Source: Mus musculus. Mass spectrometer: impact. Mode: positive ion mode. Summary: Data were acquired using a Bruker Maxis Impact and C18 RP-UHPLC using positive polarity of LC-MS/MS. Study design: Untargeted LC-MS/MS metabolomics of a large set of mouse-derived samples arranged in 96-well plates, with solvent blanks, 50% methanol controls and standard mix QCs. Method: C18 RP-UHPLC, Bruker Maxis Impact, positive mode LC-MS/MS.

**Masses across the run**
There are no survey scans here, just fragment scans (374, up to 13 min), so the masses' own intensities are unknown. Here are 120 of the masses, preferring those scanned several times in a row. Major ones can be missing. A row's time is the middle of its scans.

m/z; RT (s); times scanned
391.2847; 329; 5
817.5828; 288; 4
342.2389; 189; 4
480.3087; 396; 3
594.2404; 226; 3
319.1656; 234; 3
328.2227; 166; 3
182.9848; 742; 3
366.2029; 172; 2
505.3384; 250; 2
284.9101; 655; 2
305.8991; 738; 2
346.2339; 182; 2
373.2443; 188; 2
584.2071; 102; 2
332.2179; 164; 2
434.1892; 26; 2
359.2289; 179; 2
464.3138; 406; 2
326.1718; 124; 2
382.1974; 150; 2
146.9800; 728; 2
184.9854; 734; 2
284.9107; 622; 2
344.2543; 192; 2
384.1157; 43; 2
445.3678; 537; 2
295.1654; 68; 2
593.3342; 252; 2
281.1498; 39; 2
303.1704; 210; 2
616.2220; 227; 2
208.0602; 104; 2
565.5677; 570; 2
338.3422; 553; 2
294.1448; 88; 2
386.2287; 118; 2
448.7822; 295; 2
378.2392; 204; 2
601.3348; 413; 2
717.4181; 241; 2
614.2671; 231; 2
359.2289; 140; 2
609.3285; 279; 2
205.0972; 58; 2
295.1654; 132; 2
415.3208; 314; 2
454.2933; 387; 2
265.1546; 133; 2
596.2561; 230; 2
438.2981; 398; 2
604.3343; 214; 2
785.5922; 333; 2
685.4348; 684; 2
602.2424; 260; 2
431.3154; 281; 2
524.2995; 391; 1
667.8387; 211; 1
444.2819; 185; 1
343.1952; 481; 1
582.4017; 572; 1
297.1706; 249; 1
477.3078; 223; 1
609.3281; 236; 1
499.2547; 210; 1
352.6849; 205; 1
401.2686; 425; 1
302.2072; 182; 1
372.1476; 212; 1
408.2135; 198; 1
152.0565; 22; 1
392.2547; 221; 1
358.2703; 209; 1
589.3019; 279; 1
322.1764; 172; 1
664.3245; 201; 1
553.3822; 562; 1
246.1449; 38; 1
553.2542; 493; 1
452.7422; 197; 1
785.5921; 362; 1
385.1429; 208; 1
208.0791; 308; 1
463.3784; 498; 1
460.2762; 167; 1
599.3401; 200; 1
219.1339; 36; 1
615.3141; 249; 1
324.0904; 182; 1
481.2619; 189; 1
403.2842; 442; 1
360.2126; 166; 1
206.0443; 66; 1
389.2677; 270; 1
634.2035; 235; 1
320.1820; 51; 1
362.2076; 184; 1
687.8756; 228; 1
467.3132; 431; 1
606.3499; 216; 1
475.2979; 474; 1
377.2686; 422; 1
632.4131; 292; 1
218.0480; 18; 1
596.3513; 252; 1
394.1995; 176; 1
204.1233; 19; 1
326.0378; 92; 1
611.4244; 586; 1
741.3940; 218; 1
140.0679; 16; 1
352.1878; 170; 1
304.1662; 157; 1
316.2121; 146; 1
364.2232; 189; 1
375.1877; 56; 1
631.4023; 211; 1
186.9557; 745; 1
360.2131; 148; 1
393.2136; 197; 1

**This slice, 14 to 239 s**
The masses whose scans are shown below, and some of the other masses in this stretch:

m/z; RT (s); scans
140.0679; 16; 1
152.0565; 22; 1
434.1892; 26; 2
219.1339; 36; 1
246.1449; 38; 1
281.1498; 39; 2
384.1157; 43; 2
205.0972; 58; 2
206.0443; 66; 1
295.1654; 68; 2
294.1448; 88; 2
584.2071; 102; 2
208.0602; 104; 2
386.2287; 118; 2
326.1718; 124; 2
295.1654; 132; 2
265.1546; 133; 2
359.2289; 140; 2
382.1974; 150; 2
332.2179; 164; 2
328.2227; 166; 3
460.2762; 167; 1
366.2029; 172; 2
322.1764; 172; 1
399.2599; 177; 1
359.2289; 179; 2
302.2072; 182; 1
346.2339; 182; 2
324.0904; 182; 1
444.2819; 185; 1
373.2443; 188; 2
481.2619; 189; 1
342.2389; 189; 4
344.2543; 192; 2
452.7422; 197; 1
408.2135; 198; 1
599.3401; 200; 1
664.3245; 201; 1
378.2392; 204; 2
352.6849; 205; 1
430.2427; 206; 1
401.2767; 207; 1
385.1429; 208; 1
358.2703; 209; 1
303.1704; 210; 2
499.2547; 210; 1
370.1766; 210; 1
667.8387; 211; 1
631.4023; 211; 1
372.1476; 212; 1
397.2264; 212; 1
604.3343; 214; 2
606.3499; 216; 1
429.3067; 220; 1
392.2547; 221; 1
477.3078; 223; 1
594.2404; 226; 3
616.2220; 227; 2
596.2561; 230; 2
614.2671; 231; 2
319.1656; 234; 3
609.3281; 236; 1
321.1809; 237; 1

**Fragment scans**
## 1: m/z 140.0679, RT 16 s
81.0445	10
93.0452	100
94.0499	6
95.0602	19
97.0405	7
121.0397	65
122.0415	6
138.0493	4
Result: Fragments with one fitting formula: 95.0602 C5H7N2+, 81.0445 C4H5N2+. No confident formula. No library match.

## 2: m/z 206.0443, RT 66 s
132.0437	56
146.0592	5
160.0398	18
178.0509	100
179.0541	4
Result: Likely xanthurenic acid, O=C(O)c1cc(O)c2cccc(O)c2n1 (C10H7NO4, [M+H]+).

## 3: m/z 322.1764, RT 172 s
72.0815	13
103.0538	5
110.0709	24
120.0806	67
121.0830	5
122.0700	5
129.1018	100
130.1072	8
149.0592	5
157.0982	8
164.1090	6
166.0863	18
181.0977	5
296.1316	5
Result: Ion C16H24N3O4+, likely [M+H]+ of C16H23N3O4; structure open. Estimated probability 0.95.
Assigned peaks:
- m/z 72.0815 C4H10N+
- m/z 103.0538 C8H7+
- m/z 110.0709 C5H8N3+
- m/z 120.0806 C8H10N+
- m/z 129.1018 C6H13N2O+
- m/z 149.0592 C9H9O2+
- m/z 166.0863 C9H12NO2+
- m/z 181.0977 C9H13N2O2+

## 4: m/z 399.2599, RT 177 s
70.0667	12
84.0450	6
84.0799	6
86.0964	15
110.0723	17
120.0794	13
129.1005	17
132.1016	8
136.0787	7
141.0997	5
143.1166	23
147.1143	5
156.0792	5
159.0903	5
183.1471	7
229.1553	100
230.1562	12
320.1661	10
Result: Composition C19H35N4O5+; not identified further. This scan alone may not settle the call.

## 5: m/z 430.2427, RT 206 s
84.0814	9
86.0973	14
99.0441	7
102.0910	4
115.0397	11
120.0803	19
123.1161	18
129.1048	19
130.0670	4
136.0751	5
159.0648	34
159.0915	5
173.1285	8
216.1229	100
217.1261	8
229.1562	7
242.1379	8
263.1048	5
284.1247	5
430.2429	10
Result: [M+H]+ of C21H35NO8; best candidate, uncertain: COC(=O)CCC(=O)OCCN1C(C)(C)CC(OC(=O)CCC(=O)OC)CC1(C)C. This scan alone may not settle the call. Estimated probability 0.70.
Possible structures for C21H35NO8 [M+H]+ (probability):
- COC(=O)CCC(=O)OCCN1C(C)(C)CC(OC(=O)CCC(=O)OC)CC1(C)C 0.70
- not listed 0.30
Assigned peaks:
- m/z 84.0814 C5H10N+
- m/z 99.0441 C5H7O2+
- m/z 102.0910 C5H12NO+
- m/z 115.0397 C5H7O3+
- m/z 120.0803 C8H10N+
- m/z 123.1161 C9H15+
- m/z 136.0751 C8H10NO+
- m/z 159.0648 C7H11O4+
- m/z 216.1229 C10H18NO4+
- m/z 242.1379 C12H20NO4+
- m/z 430.2429 C21H36NO8+ precursor

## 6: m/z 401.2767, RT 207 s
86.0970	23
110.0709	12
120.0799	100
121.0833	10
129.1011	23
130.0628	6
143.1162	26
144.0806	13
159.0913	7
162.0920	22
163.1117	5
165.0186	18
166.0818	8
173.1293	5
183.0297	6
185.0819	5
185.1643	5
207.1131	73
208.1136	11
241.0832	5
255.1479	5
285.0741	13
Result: Ion C19H37N4O5+, likely [M+H]+ of C19H36N4O5; structure open. This scan alone may not settle the call. Estimated probability 0.84.
Assigned peaks:
- m/z 86.0970 C5H12N+
- m/z 110.0709 C5H8N3+
- m/z 120.0799 C8H10N+
- m/z 129.1011 C6H13N2O+
- m/z 144.0806 C10H10N+
- m/z 159.0913 C10H11N2+
- m/z 162.0920 C10H12NO+
- m/z 163.1117 C11H15O+
- m/z 165.0186 C8H5O4+
- m/z 166.0818 C4H12N3O4+
- m/z 185.0819 C10H9N4+
- m/z 185.1643 C10H21N2O+
- m/z 207.1131 C11H15N2O2+
- m/z 255.1479 C16H19N2O+

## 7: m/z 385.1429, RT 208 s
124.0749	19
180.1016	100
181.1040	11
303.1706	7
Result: Tentative formulas, best first: C17H25N2O6S+ 0.31. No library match.

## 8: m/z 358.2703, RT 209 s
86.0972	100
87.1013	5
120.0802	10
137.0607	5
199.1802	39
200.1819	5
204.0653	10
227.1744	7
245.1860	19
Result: Ion C18H36N3O4+, likely [M+H]+ of C18H35N3O4; structure open. This scan alone may not settle the call. Estimated probability 0.92.
Possible structures for C18H35N3O4 [M+H]+ (probability):
- Leu-leu-leu, CC(C)CC(N)C(=O)NC(CC(C)C)C(=O)NC(CC(C)C)C(=O)O 0.12
- Leu-Leu-Ile, CCC(C)C(NC(=O)C(CC(C)C)NC(=O)C(N)CC(C)C)C(=O)O 0.03
- Ile-Ile-Ile, CCC(C)C(N)C(=O)NC(C(=O)NC(C(=O)O)C(C)CC)C(C)CC 0.03
- not listed 0.82
Assigned peaks:
- m/z 86.0972 C5H12N+
- m/z 120.0802 C8H10N+
- m/z 199.1802 C11H23N2O+
- m/z 227.1744 C12H23N2O2+
- m/z 245.1860 C12H25N2O3+

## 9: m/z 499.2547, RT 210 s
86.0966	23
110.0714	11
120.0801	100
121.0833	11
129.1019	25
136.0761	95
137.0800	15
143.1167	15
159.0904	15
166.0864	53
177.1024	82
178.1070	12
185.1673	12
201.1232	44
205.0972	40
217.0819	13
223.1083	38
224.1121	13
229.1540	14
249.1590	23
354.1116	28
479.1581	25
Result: Ion C26H35N4O6+, likely [M+H]+ of C26H34N4O6; structure open. Estimated probability 0.84.
Assigned peaks:
- m/z 86.0966 C5H12N+
- m/z 110.0714 C5H8N3+
- m/z 120.0801 C8H10N+
- m/z 129.1019 C6H13N2O+
- m/z 136.0761 C8H10NO+
- m/z 143.1167 C7H15N2O+
- m/z 159.0904 C10H11N2+
- m/z 166.0864 C9H12NO2+
- m/z 177.1024 C10H13N2O+
- m/z 201.1232 C9H17N2O3+
- m/z 205.0972 C11H13N2O2+
- m/z 217.0819 C8H13N2O5+
- m/z 229.1540 C11H21N2O3+
- m/z 249.1590 C14H21N2O2+

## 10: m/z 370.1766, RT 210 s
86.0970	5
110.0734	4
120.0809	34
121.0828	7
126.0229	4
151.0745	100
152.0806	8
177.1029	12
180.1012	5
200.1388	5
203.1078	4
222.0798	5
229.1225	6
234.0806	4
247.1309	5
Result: Ion formula probably C20H24N3O4+. Estimated probability 0.73.
Assigned peaks:
- m/z 86.0970 C5H12N+
- m/z 120.0809 C8H10N+
- m/z 151.0745 C9H11O2+
- m/z 177.1029 C10H13N2O+
- m/z 180.1012 C10H14NO2+
- m/z 200.1388 C9H18N3O2+
- m/z 229.1225 C15H17O2+

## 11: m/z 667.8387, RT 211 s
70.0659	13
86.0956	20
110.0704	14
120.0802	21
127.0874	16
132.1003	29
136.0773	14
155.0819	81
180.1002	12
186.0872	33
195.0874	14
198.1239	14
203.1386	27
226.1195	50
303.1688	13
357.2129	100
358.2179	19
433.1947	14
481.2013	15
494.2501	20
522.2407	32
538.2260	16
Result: Fragments with one fitting formula: 120.0802 C8H10N+. Often a marker: 120.0802 (phenylalanine immonium); isomers are possible. No confident formula. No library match.

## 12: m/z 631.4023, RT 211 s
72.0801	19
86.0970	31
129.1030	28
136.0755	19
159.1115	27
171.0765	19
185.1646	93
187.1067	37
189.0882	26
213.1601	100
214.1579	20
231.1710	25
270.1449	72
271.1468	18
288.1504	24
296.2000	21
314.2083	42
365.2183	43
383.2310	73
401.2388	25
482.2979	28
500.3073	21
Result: [M+H]+ of C29H54N6O9; a weak lead is CC(C)CC(N)C(=O)NC(C(=O)NC(C(=O)NC(C(=O)NC(CO)C(=O)NC(CC(C)C)C(=O)O)C(C)C)C(C)O)C(C)C or something close to it. Estimated probability 0.51.
Assigned peaks:
- m/z 72.0801 C4H10N+
- m/z 86.0970 C5H12N+
- m/z 129.1030 C6H13N2O+
- m/z 136.0755 C8H10NO+
- m/z 171.0765 C7H11N2O3+
- m/z 185.1646 C10H21N2O+
- m/z 187.1067 C8H15N2O3+
- m/z 189.0882 C8H9N6+
- m/z 213.1601 C11H21N2O2+
- m/z 214.1579 C15H20N+
- m/z 270.1449 C12H20N3O4+
- m/z 288.1504 C7H22N5O7+
- m/z 296.2000 C20H26NO+
- m/z 365.2183 C18H29N4O4+
- m/z 401.2388 C18H33N4O6+
- m/z 500.3073 C23H42N5O7+

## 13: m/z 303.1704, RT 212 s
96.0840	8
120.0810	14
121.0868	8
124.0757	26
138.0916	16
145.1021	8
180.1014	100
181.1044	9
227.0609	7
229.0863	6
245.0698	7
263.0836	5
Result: Ion formula probably C17H23N2O3+. Estimated probability 0.53.
Assigned peaks:
- m/z 120.0810 C8H10N+
- m/z 124.0757 C7H10NO+
- m/z 138.0916 C8H12NO+
- m/z 180.1014 C10H14NO2+
- m/z 229.0863 C14H13O3+ loss of C3H10N2

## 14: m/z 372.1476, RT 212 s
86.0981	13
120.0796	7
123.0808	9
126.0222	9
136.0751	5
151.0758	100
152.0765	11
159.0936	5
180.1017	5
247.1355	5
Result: Composition C17H26NO6S+; not identified further. Estimated probability 0.99. Class: Benzopyrans.
Assigned peaks:
- m/z 120.0796 C8H10N+
- m/z 123.0808 C8H11O+
- m/z 126.0222 C2H8NO3S+
- m/z 136.0751 C8H10NO+
- m/z 151.0758 C9H11O2+
- m/z 180.1017 C10H14NO2+
- m/z 247.1355 C12H23O3S+

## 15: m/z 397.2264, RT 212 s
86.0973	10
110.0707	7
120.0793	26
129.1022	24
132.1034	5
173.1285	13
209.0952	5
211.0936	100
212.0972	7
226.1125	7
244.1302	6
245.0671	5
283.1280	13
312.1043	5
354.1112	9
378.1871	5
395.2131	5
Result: Fragments with one fitting formula: 173.1285 C8H17N2O2+, 129.1022 C6H13N2O+, 110.0707 C5H8N3+. No confident formula. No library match.

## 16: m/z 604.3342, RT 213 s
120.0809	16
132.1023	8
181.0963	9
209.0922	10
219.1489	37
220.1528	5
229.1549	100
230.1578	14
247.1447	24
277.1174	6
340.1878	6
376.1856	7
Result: Ion C30H46N5O8+, likely [M+H]+ of C30H45N5O8; structure open. Estimated probability 0.85. Class: Polypeptides.
Assigned peaks:
- m/z 120.0809 C8H10N+
- m/z 132.1023 C6H14NO2+
- m/z 181.0963 C9H13N2O2+
- m/z 209.0922 C10H13N2O3+
- m/z 219.1489 C13H19N2O+
- m/z 229.1549 C11H21N2O3+
- m/z 277.1174 C14H17N2O4+
- m/z 376.1856 C19H26N3O5+

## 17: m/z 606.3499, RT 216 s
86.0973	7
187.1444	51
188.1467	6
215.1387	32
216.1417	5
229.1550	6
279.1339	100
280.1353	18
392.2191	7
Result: Ion C30H48N5O8+, likely [M+H]+ of C30H47N5O8; structure open. Estimated probability 0.91. Class: Polypeptides.
Assigned peaks:
- m/z 187.1444 C9H19N2O2+
- m/z 215.1387 C10H19N2O3+
- m/z 229.1550 C11H21N2O3+
- m/z 279.1339 C14H19N2O4+

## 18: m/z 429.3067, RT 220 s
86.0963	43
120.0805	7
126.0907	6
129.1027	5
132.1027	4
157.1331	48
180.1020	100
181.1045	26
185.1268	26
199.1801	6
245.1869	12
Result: Ion C21H41N4O5+, likely [M+H]+ of C21H40N4O5; structure open. Estimated probability 0.90. Class: Polypeptides. This scan alone may not settle the call.
Assigned peaks:
- m/z 86.0963 C5H12N+
- m/z 120.0805 C8H10N+
- m/z 126.0907 C7H12NO+
- m/z 129.1027 C6H13N2O+
- m/z 157.1331 C8H17N2O+
- m/z 180.1020 C10H14NO2+
- m/z 199.1801 C11H23N2O+

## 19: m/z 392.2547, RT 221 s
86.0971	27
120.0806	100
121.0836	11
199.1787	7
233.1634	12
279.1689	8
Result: [M+H]+ of C21H33N3O4; a weak lead is Phe-Leu-Ile, CCC(C)C(NC(=O)C(CC(C)C)NC(=O)C(N)Cc1ccccc1)C(=O)O or something close to it. Estimated probability 0.52. Class: Polypeptides.
Assigned peaks:
- m/z 86.0971 C5H12N+
- m/z 120.0806 C8H10N+
- m/z 233.1634 C14H21N2O+
- m/z 279.1689 C15H23N2O3+

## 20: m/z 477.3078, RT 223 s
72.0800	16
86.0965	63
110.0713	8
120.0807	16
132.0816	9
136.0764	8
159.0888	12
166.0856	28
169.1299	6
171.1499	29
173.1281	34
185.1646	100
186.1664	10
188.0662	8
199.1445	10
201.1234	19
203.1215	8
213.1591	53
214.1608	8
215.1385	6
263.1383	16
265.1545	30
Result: Ion C25H41N4O5+, likely [M+H]+ of C25H40N4O5; structure open. Estimated probability 0.90. Class: Polypeptides.
Possible structures for C25H40N4O5 [M+H]+ (probability):
- CC(C)CC(N)C(=O)NC(C(=O)NC(C(=O)NC(Cc1ccccc1)C(=O)O)C(C)C)C(C)C (in silico) 0.10
- CCC(C)C(N)C(=O)NC(C(=O)NC(C(=O)NC(Cc1ccccc1)C(=O)O)C(C)C)C(C)C (in silico) 0.04
- CC(C)CC(NC(=O)C(N)C(C)C)C(=O)NC(C(=O)NC(Cc1ccccc1)C(=O)O)C(C)C (in silico) 0.03
- not listed 0.83
Assigned peaks:
- m/z 72.0800 C4H10N+
- m/z 86.0965 C5H12N+
- m/z 110.0713 C5H8N3+
- m/z 120.0807 C8H10N+
- m/z 136.0764 C8H10NO+
- m/z 166.0856 C9H12NO2+
- m/z 173.1281 C8H17N2O2+
- m/z 185.1646 C10H21N2O+
- m/z 188.0662 C6H10N3O4+
- m/z 199.1445 C10H19N2O2+
- m/z 201.1234 C9H17N2O3+
- m/z 213.1591 C11H21N2O2+
- m/z 215.1385 C10H19N2O3+
- m/z 263.1383 C14H19N2O3+
- m/z 265.1545 C14H21N2O3+

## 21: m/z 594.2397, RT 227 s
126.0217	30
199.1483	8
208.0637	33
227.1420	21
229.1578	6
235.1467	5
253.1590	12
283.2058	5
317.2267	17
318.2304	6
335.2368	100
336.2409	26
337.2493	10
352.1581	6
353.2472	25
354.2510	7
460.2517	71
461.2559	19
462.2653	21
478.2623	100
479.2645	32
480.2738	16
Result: Ion C26H44NO10S2+, likely [M+H]+ of C26H43NO10S2; structure open. Estimated probability 0.85. Class: Steroids and steroid derivatives.
Possible structures for C26H43NO10S2 [M+H]+ (probability):
- CC(CCC(=O)NCCS(=O)(=O)O)C1CCC2C3C(=O)CC4CC(OS(=O)(=O)O)CCC4(C)C3CC(O)C12C (in silico) 0.04
- CC(CCC(=O)NCCS(=O)(=O)O)C1CCC2C3C(OS(=O)(=O)O)CC4CC(=O)CCC4(C)C3CC(O)C12C (in silico) 0.03
- CC(CCC(=O)NCCS(=O)(=O)O)C1CCC2C3C(O)CC4CC(=O)CCC4(C)C3CC(OS(=O)(=O)O)C12C (in silico) 0.03
- not listed 0.90
Assigned peaks:
- m/z 126.0217 C2H8NO3S+
- m/z 199.1483 C15H19+
- m/z 208.0637 C7H14NO4S+
- m/z 227.1420 C16H19O+
- m/z 229.1578 C16H21O+
- m/z 253.1590 C18H21O+
- m/z 283.2058 C20H27O+
- m/z 317.2267 C24H29+
- m/z 335.2368 C24H31O+
- m/z 352.1581 C18H26NO4S+
- m/z 353.2472 C24H33O2+
- m/z 460.2517 C22H38NO9+
- m/z 478.2623 C22H40NO10+

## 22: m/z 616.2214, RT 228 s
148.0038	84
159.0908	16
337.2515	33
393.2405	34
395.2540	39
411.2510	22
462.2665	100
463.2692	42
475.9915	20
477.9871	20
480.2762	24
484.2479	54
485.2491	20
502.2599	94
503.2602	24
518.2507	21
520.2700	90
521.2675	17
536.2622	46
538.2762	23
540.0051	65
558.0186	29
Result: Elutes with scan 21, and the two masses fit one molecule, C26H43NO10S2, as [M+H]+ there and [M+Na]+ here. So this ion is probably C26H43NNaO10S2+.
Assigned peaks:
- m/z 148.0038 C2H7NNaO3S+
- m/z 337.2515 C24H33O+
- m/z 395.2540 C24H36NaO3+
- m/z 411.2510 C24H36NaO4+
- m/z 484.2479 C25H40O7S+•
- m/z 502.2599 C22H41NNaO10+
- m/z 503.2602 C26H40NaO8+
- m/z 520.2700 C26H43NNaO6S+ loss of O4S
- m/z 536.2622 C26H43NNaO7S+ loss of SO3

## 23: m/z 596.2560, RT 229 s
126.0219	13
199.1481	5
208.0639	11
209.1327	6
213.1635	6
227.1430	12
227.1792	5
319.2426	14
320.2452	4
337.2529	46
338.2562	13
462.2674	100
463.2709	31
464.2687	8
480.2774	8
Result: [M+H]+ of C26H45NO10S2; a weak lead is 3-Sulfocholyltaurine, CC(CCC(=O)NCCS(=O)(=O)O)C1CCC2C3C(O)CC4CC(OS(=O)(=O)O)CCC4(C)C3CC(O)C12C or something close to it. Estimated probability 0.53. Class: Steroids and steroid derivatives.
Possible structures for C26H45NO10S2 [M+H]+ (probability):
- 3-Sulfocholyltaurine, CC(CCC(=O)NCCS(=O)(=O)O)C1CCC2C3C(O)CC4CC(OS(=O)(=O)O)CCC4(C)C3CC(O)C12C 0.40
- CC(CCC(=O)NCCS(=O)(=O)O)C1CCC2C3C(OS(=O)(=O)O)CC4CC(O)CCC4(C)C3CC(O)C12C 0.13
- CC(CCC(=O)NCCS(=O)(=O)O)C1CCC2C3C(OS(=O)(=O)O)C(O)C4CC(O)CCC4(C)C3CCC12C 0.06
- not listed 0.41
Assigned peaks:
- m/z 126.0219 C2H8NO3S+
- m/z 199.1481 C15H19+
- m/z 208.0639 C7H14NO4S+
- m/z 209.1327 C16H17+
- m/z 213.1635 C16H21+
- m/z 227.1430 C16H19O+
- m/z 227.1792 C17H23+
- m/z 319.2426 C24H31+
- m/z 337.2529 C24H33O+
- m/z 462.2674 C22H40NO9+

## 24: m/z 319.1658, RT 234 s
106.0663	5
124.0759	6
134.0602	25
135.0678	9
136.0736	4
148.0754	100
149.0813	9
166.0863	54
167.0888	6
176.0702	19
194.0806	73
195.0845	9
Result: Ion C17H23N2O4+, likely [M+H]+ of C17H22N2O4; structure open. Estimated probability 0.88.
Assigned peaks:
- m/z 124.0759 C7H10NO+
- m/z 134.0602 C8H8NO+
- m/z 148.0754 C9H10NO+
- m/z 166.0863 C9H12NO2+
- m/z 176.0702 C10H10NO2+
- m/z 194.0806 C10H12NO3+

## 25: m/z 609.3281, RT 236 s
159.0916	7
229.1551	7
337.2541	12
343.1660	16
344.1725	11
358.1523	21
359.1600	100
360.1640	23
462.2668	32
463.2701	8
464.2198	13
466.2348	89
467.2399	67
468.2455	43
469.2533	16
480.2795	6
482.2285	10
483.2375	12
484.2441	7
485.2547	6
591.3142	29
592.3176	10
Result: Ion C33H45N4O7+, likely [M+H]+ of C33H44N4O7; structure open. Estimated probability 0.97. Class: Tetrapyrroles and derivatives.
Assigned peaks:
- m/z 159.0916 C10H11N2+
- m/z 229.1551 C11H21N2O3+
- m/z 343.1660 C22H21N3O+•
- m/z 344.1725 C19H24N2O4+•
- m/z 358.1523 C19H22N2O5+•
- m/z 359.1600 C19H23N2O5+
- m/z 462.2668 C32H34N2O+•
- m/z 464.2198 C31H30NO3+
- m/z 466.2348 C28H34O6+•
- m/z 467.2399 C26H33N3O5+•
- m/z 482.2285 C26H32N3O6+
- m/z 483.2375 C28H35O7+
- m/z 484.2441 C26H34N3O6+

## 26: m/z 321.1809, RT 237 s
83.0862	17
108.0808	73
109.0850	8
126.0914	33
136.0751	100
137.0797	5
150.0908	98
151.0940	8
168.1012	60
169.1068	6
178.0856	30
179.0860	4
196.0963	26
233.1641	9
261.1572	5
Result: Ion C17H25N2O4+, likely [M+H]+ of C17H24N2O4; structure open. Estimated probability 0.90.
Assigned peaks:
- m/z 83.0862 C6H11+
- m/z 108.0808 C7H10N+
- m/z 126.0914 C7H12NO+
- m/z 136.0751 C8H10NO+
- m/z 150.0908 C9H12NO+
- m/z 168.1012 C9H14NO2+
- m/z 178.0856 C10H12NO2+
- m/z 196.0963 C10H14NO3+
- m/z 233.1641 C14H21N2O+ loss of C3H4O3

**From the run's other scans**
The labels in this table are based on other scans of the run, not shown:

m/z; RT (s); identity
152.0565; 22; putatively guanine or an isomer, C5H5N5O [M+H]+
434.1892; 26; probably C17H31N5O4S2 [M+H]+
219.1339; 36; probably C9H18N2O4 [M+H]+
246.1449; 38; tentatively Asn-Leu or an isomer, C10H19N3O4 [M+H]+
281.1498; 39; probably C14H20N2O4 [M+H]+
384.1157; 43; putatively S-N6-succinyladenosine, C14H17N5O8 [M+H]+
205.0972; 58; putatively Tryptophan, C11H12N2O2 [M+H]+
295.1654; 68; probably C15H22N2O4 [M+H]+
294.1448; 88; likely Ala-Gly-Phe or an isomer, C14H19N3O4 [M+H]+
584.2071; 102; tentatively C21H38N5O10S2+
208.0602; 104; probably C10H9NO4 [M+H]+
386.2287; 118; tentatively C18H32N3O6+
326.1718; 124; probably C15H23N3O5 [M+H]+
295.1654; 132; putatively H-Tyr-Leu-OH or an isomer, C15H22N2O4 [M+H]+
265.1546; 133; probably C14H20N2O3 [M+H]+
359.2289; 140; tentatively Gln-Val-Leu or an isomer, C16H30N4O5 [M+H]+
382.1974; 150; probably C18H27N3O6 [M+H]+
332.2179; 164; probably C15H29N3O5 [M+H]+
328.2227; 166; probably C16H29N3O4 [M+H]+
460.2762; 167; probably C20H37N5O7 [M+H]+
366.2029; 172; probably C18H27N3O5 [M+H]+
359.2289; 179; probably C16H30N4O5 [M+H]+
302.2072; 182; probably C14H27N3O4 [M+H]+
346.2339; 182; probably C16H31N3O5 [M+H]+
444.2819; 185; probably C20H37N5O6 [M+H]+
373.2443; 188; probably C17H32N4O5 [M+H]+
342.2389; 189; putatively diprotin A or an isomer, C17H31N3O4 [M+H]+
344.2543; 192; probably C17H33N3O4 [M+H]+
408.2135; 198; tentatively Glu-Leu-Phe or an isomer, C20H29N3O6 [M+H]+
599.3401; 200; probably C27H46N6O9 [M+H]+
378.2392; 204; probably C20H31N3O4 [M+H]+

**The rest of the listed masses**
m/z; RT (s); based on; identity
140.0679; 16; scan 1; unknown
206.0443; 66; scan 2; likely xanthurenic acid, C10H7NO4 [M+H]+
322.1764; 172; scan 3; probably C16H23N3O4 [M+H]+
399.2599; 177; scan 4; probably C19H35N4O5+
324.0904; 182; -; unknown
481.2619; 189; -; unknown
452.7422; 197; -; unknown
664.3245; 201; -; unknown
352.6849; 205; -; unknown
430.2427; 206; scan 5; tentatively COC(=O)CCC(=O)OCCN1C(C)(C)CC(OC(=O)CCC(=O)OC)CC1(C)C, C21H35NO8 [M+H]+, usually a lab contaminant
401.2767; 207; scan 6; probably C19H36N4O5 [M+H]+
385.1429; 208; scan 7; unknown
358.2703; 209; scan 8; probably C18H35N3O4 [M+H]+
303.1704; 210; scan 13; tentatively C17H23N2O3+
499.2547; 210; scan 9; probably C26H34N4O6 [M+H]+
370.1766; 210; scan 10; tentatively C20H24N3O4+
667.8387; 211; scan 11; unknown
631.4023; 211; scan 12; tentatively CC(C)CC(N)C(=O)NC(C(=O)NC(C(=O)NC(C(=O)NC(CO)C(=O)NC(CC(C)C)C(=O)O)C(C)C)C(C)O)C(C)C or an isomer, C29H54N6O9 [M+H]+
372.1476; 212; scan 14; C17H26NO6S+
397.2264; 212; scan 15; unknown
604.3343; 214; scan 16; probably C30H45N5O8 [M+H]+
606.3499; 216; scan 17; probably C30H47N5O8 [M+H]+
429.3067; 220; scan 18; probably C21H40N4O5 [M+H]+
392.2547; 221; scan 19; tentatively Phe-Leu-Ile or an isomer, C21H33N3O4 [M+H]+
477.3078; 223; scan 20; probably C25H40N4O5 [M+H]+
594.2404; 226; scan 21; probably C26H43NO10S2 [M+H]+
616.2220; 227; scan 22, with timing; probably [M+Na]+ of the molecule that gives 594.2404 (C26H43NO10S2)
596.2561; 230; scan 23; tentatively 3-Sulfocholyltaurine or an isomer, C26H45NO10S2 [M+H]+
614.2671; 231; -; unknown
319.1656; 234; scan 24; probably C17H22N2O4 [M+H]+
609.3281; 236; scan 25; probably C33H44N4O7 [M+H]+
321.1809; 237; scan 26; probably C17H24N2O4 [M+H]+

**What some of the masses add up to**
- At 226 s, 2 masses probably come from one molecule, C26H43NO10S2: 594.2404 [M+H]+ and 616.2220 [M+Na]+.